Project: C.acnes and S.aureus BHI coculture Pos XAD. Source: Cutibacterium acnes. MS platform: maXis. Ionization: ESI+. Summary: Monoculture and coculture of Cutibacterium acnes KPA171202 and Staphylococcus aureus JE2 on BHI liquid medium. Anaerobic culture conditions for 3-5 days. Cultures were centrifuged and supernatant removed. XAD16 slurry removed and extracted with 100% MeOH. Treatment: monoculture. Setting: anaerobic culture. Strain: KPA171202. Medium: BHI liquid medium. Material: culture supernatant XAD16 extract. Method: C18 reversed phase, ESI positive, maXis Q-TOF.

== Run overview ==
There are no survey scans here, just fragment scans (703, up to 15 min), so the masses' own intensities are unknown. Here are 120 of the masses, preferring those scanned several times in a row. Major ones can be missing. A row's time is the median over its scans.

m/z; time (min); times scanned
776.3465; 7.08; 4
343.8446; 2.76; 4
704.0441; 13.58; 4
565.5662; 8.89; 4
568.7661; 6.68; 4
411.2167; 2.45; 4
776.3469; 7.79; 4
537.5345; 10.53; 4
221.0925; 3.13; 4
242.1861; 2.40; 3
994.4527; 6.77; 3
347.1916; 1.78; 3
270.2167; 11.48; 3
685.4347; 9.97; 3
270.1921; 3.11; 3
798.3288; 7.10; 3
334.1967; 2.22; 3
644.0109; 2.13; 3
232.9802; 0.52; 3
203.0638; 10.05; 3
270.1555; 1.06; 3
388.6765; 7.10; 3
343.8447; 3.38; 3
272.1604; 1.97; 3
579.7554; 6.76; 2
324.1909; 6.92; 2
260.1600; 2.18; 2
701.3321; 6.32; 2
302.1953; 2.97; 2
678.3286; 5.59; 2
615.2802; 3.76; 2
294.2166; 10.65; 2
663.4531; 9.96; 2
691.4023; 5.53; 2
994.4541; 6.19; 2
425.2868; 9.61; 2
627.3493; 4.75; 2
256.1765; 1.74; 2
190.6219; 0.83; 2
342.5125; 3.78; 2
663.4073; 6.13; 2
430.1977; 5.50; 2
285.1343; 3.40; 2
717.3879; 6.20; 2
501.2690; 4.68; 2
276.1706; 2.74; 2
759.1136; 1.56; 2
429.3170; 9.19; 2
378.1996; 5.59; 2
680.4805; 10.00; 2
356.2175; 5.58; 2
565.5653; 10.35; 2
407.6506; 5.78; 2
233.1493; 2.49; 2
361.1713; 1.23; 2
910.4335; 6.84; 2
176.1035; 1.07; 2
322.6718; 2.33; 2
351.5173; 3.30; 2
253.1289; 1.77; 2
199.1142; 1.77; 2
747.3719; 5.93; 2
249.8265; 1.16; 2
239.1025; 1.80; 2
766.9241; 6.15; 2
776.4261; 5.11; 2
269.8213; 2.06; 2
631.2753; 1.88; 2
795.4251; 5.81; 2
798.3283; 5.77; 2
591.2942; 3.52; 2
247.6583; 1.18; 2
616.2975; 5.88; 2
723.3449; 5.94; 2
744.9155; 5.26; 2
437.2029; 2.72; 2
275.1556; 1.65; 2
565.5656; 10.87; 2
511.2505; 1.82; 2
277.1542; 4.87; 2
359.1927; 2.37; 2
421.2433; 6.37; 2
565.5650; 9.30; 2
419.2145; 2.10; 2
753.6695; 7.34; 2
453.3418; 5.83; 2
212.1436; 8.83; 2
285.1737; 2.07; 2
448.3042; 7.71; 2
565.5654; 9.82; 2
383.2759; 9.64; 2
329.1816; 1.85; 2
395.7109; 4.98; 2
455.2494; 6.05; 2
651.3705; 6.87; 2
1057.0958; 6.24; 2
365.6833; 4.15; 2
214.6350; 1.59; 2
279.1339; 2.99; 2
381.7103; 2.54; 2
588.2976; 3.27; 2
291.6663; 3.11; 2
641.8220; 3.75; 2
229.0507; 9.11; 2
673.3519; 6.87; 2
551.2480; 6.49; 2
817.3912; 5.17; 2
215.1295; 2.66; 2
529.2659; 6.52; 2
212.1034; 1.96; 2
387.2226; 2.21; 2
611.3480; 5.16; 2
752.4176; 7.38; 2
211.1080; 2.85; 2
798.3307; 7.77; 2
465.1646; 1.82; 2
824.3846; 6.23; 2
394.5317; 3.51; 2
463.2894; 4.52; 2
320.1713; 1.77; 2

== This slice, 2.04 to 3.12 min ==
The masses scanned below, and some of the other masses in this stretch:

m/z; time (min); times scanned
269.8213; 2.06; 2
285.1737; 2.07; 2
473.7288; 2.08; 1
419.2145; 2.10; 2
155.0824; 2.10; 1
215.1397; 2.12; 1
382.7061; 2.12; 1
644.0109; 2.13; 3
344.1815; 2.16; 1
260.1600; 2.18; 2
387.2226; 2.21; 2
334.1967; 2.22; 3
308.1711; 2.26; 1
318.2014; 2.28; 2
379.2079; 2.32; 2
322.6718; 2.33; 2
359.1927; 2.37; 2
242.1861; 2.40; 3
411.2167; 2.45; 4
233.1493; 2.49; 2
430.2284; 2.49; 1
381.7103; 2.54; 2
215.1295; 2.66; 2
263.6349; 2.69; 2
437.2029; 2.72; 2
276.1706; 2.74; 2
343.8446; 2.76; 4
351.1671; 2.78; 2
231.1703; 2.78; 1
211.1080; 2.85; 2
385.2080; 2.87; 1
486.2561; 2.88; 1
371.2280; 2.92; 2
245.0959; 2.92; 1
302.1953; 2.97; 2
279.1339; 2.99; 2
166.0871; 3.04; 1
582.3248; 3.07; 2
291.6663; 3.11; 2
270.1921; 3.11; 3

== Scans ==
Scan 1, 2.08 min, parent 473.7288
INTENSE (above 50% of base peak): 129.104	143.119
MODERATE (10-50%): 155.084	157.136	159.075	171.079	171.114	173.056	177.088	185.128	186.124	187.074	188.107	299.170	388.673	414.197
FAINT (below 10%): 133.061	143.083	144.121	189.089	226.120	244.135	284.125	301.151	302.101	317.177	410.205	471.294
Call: Small ions: 159.075 C6H11N2O3+.

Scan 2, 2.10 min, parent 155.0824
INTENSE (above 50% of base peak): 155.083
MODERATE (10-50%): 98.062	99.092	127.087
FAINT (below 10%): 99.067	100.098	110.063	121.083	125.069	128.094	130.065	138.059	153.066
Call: Precursor loses CO to 127.087. Small ions: 127.087 C6H11N2O+, 99.092 C5H11N2+.

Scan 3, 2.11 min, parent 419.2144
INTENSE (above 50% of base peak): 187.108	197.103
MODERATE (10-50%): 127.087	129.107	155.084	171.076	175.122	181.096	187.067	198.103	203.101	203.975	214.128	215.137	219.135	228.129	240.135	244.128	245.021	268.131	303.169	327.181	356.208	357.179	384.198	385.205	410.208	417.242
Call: Small ions: 171.076 C7H11N2O3+, 127.087 C6H11N2O+.

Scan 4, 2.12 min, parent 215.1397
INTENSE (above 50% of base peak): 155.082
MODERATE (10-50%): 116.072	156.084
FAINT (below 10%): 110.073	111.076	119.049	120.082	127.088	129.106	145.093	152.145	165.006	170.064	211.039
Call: Ion formula probably C10H19N2O3+. The call may need more than this one scan.
Assigned peaks:
155.082 C7H11N2O2+ (C3H8O lost)

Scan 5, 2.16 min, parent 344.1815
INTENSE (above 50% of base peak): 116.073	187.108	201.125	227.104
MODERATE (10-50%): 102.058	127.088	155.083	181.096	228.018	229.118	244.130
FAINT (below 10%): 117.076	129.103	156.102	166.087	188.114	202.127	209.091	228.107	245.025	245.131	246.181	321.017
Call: Ion formula probably C15H26N3O6+.
Assigned peaks:
246.181 C11H24N3O3+ (C4H2O3 lost)
229.118 C10H17N2O4+ (C5H9NO2 lost)
227.104 C13H13N3O+•
209.091 C10H13N2O3+ (C5H13NO3 lost)
201.125 C12H15N3+•
187.108 C8H15N2O3+ (C7H11NO3 lost)
181.096 C9H13N2O2+ (C6H13NO4 lost)
156.102 C8H14NO2+ (C7H12N2O4 lost)

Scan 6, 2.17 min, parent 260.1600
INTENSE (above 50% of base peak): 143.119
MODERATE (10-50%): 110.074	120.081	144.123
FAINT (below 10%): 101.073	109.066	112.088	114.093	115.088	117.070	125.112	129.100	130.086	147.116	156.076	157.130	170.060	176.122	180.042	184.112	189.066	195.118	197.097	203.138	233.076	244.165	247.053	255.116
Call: Small ions: 156.076 C6H10N3O2+, 147.116 C11H15+, 130.086 C6H12NO2+.

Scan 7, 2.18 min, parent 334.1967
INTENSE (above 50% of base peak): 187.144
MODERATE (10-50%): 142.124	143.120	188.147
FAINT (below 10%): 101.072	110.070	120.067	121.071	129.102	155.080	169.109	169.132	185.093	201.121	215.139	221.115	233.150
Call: C14H28N3O6+; most likely C14H27N3O6 as [M+H]+. No structure assigned.
Assigned peaks:
215.139 C10H19N2O3+ (C4H9NO3 lost)
187.144 C9H19N2O2+ (C5H9NO4 lost)
169.132 C9H17N2O+ (C5H11NO5 lost)
155.080 C7H11N2O2+ (C7H17NO4 lost)
129.102 C6H13N2O+
Ranked candidates for C14H27N3O6 [M+H]+:
Leu-Thr-Thr, CC(C)CC(N)C(=O)NC(C(=O)NC(C(=O)O)C(C)O)C(C)O (10%)
Ile-Thr-Thr, CCC(C)C(N)C(=O)NC(C(=O)NC(C(=O)O)C(C)O)C(C)O (4%)
Thr-Ile-Thr, CCC(C)C(NC(=O)C(N)C(C)O)C(=O)NC(C(=O)O)C(C)O (4%)
something else (82%)

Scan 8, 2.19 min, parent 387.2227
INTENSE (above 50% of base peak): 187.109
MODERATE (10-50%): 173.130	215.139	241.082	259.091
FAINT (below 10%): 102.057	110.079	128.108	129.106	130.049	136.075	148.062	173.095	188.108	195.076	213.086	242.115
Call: C17H31N4O6+; most likely C17H30N4O6 as [M+H]+. No structure assigned.
Assigned peaks:
259.091 C10H15N2O6+ (C7H16N2 lost)
241.082 C10H13N2O5+ (C7H18N2O lost)
215.139 C10H19N2O3+ (C7H12N2O3 lost)
213.086 C9H13N2O4+ (C8H18N2O2 lost)
195.076 C9H11N2O3+ (C8H20N2O3 lost)
187.109 C11H13N3+•
173.095 C12H13O+
130.049 C5H8NO3+
Ranked candidates for C17H30N4O6 [M+H]+:
CCC(C)C(NC(=O)C(N)CO)C(=O)N1CCCC1C(=O)NC(C)C(=O)O (in silico) (8%)
CC(C)CC(NC(=O)C(N)CO)C(=O)N1CCCC1C(=O)NC(C)C(=O)O (in silico) (7%)
CC(NC(=O)C1CCCN1C(=O)C(NC(=O)C(N)C(C)O)C(C)C)C(=O)O (in silico) (3%)
something else (82%)

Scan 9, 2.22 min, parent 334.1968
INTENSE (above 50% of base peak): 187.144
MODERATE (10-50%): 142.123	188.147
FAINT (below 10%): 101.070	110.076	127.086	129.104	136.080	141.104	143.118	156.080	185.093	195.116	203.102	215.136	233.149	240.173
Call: C14H28N3O6+; most likely C14H27N3O6 as [M+H]+. No structure assigned. Likely class: Polypeptides.
Assigned peaks:
203.102 C8H15N2O4+ (C6H13NO2 lost)
187.144 C9H19N2O2+ (C5H9NO4 lost)
143.118 C7H15N2O+ (C7H13NO5 lost)
142.123 C8H16NO+ (C6H12N2O5 lost)
127.086 C6H11N2O+
101.070 C4H9N2O+
Ranked candidates for C14H27N3O6 [M+H]+:
Leu-Thr-Thr, CC(C)CC(N)C(=O)NC(C(=O)NC(C(=O)O)C(C)O)C(C)O (10%)
Ile-Thr-Thr, CCC(C)C(N)C(=O)NC(C(=O)NC(C(=O)O)C(C)O)C(C)O (4%)
Thr-Ile-Thr, CCC(C)C(NC(=O)C(N)C(C)O)C(=O)NC(C(=O)O)C(C)O (4%)
something else (82%)

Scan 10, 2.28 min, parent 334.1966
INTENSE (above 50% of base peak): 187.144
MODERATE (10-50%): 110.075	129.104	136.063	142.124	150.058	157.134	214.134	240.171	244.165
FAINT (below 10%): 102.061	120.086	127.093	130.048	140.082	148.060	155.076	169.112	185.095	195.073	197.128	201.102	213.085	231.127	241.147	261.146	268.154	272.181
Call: C14H28N3O6+; most likely C14H27N3O6 as [M+H]+. No structure assigned. A better scan would help confirm this.
Assigned peaks:
244.165 C11H22N3O3+ (C3H6O3 lost)
240.171 C12H22N3O2+ (C2H6O4 lost)
214.134 C13H16N3+
201.102 C12H13N2O+
197.128 C10H17N2O2+ (C4H11NO4 lost)
187.144 C9H19N2O2+ (C5H9NO4 lost)
185.095 C13H13O+
157.134 C8H17N2O+ (C6H11NO5 lost)
148.060 C5H10NO4+ (C9H18N2O2 lost)
140.082 C6H10N3O+ (C8H18O5 lost)
136.063 C7H8N2O+•
Ranked candidates for C14H27N3O6 [M+H]+:
Leu-Thr-Thr, CC(C)CC(N)C(=O)NC(C(=O)NC(C(=O)O)C(C)O)C(C)O (9%)
Ile-Thr-Thr, CCC(C)C(N)C(=O)NC(C(=O)NC(C(=O)O)C(C)O)C(C)O (3%)
Thr-Ile-Thr, CCC(C)C(NC(=O)C(N)C(C)O)C(=O)NC(C(=O)O)C(C)O (3%)
something else (85%)

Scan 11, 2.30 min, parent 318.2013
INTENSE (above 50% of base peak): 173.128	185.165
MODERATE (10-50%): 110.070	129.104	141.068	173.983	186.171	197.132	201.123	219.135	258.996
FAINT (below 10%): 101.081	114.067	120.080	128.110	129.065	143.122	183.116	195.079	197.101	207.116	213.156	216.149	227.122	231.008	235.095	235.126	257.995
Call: Ion formula probably C14H28N3O5+.
Assigned peaks:
219.135 C9H19N2O4+ (C5H9NO lost)
216.149 C13H18N3+
201.123 C9H17N2O3+ (C5H11NO2 lost)
185.165 C10H21N2O+ (C4H7NO4 lost)
173.128 C8H17N2O2+ (C6H11NO3 lost)
129.065 C5H9N2O2+ (C9H19NO3 lost)
120.080 C8H10N+
114.067 C4H8N3O+
110.070 C5H8N3+
Ranked candidates for C14H27N3O5 [M+H]+:
Val-Leu-Ser, CC(C)CC(NC(=O)C(N)C(C)C)C(=O)NC(CO)C(=O)O (15%)
Ser-Leu-Val, CC(C)CC(NC(=O)C(N)CO)C(=O)NC(C(=O)O)C(C)C (8%)
Leu-Val-Ser, CC(C)CC(N)C(=O)NC(C(=O)NC(CO)C(=O)O)C(C)C (5%)
Val-Ile-Ser, CCC(C)C(NC(=O)C(N)C(C)C)C(=O)NC(CO)C(=O)O (4%)
something else (68%)

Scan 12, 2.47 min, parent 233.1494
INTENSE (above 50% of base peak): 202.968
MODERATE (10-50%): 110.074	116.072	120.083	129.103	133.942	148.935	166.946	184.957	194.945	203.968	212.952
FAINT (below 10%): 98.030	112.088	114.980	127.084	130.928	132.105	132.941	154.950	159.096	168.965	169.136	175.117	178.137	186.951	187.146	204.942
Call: Ion formula probably C10H21N2O4+. A better scan would help confirm this. Some main peaks are unassigned, so the spectrum may be mixed.

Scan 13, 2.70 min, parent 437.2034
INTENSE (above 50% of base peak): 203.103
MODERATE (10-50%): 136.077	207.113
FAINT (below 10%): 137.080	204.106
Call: C20H29N4O7+; most likely C20H28N4O7 as [M+H]+. No structure assigned.
Assigned peaks:
207.113 C11H15N2O2+
203.103 C8H15N2O4+
Ranked candidates for C20H28N4O7 [M+H]+:
CC(N)C(=O)NC(Cc1ccc(O)cc1)C(=O)N1CCCC1C(=O)NC(CO)C(=O)O (in silico) (21%)
something else (79%)

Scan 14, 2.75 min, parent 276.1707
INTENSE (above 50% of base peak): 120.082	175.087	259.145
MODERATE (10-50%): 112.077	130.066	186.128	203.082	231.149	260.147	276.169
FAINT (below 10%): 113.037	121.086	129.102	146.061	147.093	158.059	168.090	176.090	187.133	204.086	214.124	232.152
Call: Composition C15H22N3O2+; not identified further.
Assigned peaks:
276.169 C15H22N3O2+ (precursor)
259.145 C15H19N2O2+ (NH3 lost)
231.149 C14H19N2O+ (CH3NO lost)
203.082 C11H11N2O2+ (C4H11N lost)
186.128 C13H16N+ (C2H6N2O2 lost)
175.087 C10H11N2O+ (C5H11NO lost)
Ranked candidates for C15H21N3O2 [M+H]+:
3-(4-aminobutyl)-6-benzylpiperazine-2,5-dione, NCCCCC1NC(=O)C(Cc2ccccc2)NC1=O (18%)
CC(C)(N)CC1NC(=O)C(Cc2ccccc2)NC1=O (in silico) (3%)
something else (79%)

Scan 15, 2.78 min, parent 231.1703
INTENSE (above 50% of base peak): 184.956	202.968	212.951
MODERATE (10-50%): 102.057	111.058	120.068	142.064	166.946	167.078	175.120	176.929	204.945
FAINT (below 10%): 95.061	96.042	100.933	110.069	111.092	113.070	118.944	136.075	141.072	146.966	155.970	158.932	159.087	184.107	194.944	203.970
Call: Reads as inorganic or metal-containing ion. A better scan would help confirm this.

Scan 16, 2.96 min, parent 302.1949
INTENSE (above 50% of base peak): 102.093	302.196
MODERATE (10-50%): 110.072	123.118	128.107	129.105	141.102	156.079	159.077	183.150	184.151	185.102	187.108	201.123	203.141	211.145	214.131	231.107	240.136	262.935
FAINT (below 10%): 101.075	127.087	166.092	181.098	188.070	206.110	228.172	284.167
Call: Ion formula probably C15H28NO5+. A better scan would help confirm this.

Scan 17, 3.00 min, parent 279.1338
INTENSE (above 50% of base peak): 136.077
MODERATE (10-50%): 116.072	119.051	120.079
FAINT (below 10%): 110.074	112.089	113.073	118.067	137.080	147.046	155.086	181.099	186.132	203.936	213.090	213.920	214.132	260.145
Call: Composition C14H19N2O4+; not identified further. A better scan would help confirm this.

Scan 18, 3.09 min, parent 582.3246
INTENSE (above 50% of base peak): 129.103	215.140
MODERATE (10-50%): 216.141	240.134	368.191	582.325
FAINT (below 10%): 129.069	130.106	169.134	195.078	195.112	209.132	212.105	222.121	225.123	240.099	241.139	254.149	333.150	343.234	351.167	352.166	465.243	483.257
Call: C26H44N7O8+; most likely C26H43N7O8 as [M+H]+. No structure assigned.
Assigned peaks:
582.325 C26H44N7O8+ (precursor)
465.243 C21H33N6O6+ (C5H11NO2 lost)
368.191 C16H26N5O5+
343.234 C16H31N4O4+
240.134 C11H18N3O3+
240.099 C11H10N7+
215.140 C13H17N3+•
169.134 C9H17N2O+
129.069 C10H9+

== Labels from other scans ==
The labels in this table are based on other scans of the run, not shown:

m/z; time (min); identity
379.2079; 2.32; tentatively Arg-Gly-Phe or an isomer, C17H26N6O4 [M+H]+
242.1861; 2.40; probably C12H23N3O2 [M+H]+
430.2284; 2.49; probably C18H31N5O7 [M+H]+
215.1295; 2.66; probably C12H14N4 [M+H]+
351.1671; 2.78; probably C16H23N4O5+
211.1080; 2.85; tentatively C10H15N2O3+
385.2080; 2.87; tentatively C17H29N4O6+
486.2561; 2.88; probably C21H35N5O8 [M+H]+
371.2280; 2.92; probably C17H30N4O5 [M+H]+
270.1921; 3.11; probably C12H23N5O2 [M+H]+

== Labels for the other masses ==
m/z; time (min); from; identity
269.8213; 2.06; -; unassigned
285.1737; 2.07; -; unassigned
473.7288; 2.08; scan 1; unassigned
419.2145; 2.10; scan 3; unassigned
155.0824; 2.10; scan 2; unassigned
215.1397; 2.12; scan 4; tentatively C10H19N2O3+
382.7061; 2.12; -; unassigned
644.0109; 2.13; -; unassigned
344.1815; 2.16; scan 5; tentatively C15H26N3O6+
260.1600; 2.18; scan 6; unassigned
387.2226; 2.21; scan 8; probably C17H30N4O6 [M+H]+
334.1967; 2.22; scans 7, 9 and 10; probably C14H27N3O6 [M+H]+
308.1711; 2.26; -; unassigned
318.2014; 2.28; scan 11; tentatively C14H28N3O5+
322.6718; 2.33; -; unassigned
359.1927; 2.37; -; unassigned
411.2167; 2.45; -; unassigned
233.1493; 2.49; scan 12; tentatively C10H21N2O4+ (the spectrum may be mixed)
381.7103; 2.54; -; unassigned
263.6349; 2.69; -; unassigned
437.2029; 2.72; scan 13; probably C20H28N4O7 [M+H]+
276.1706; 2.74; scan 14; C15H22N3O2+
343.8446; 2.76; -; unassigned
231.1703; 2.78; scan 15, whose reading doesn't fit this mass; unassigned
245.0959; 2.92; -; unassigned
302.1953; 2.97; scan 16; tentatively C15H28NO5+
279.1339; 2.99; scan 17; probably C14H19N2O4+
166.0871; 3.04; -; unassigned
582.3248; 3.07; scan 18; probably C26H43N7O8 [M+H]+
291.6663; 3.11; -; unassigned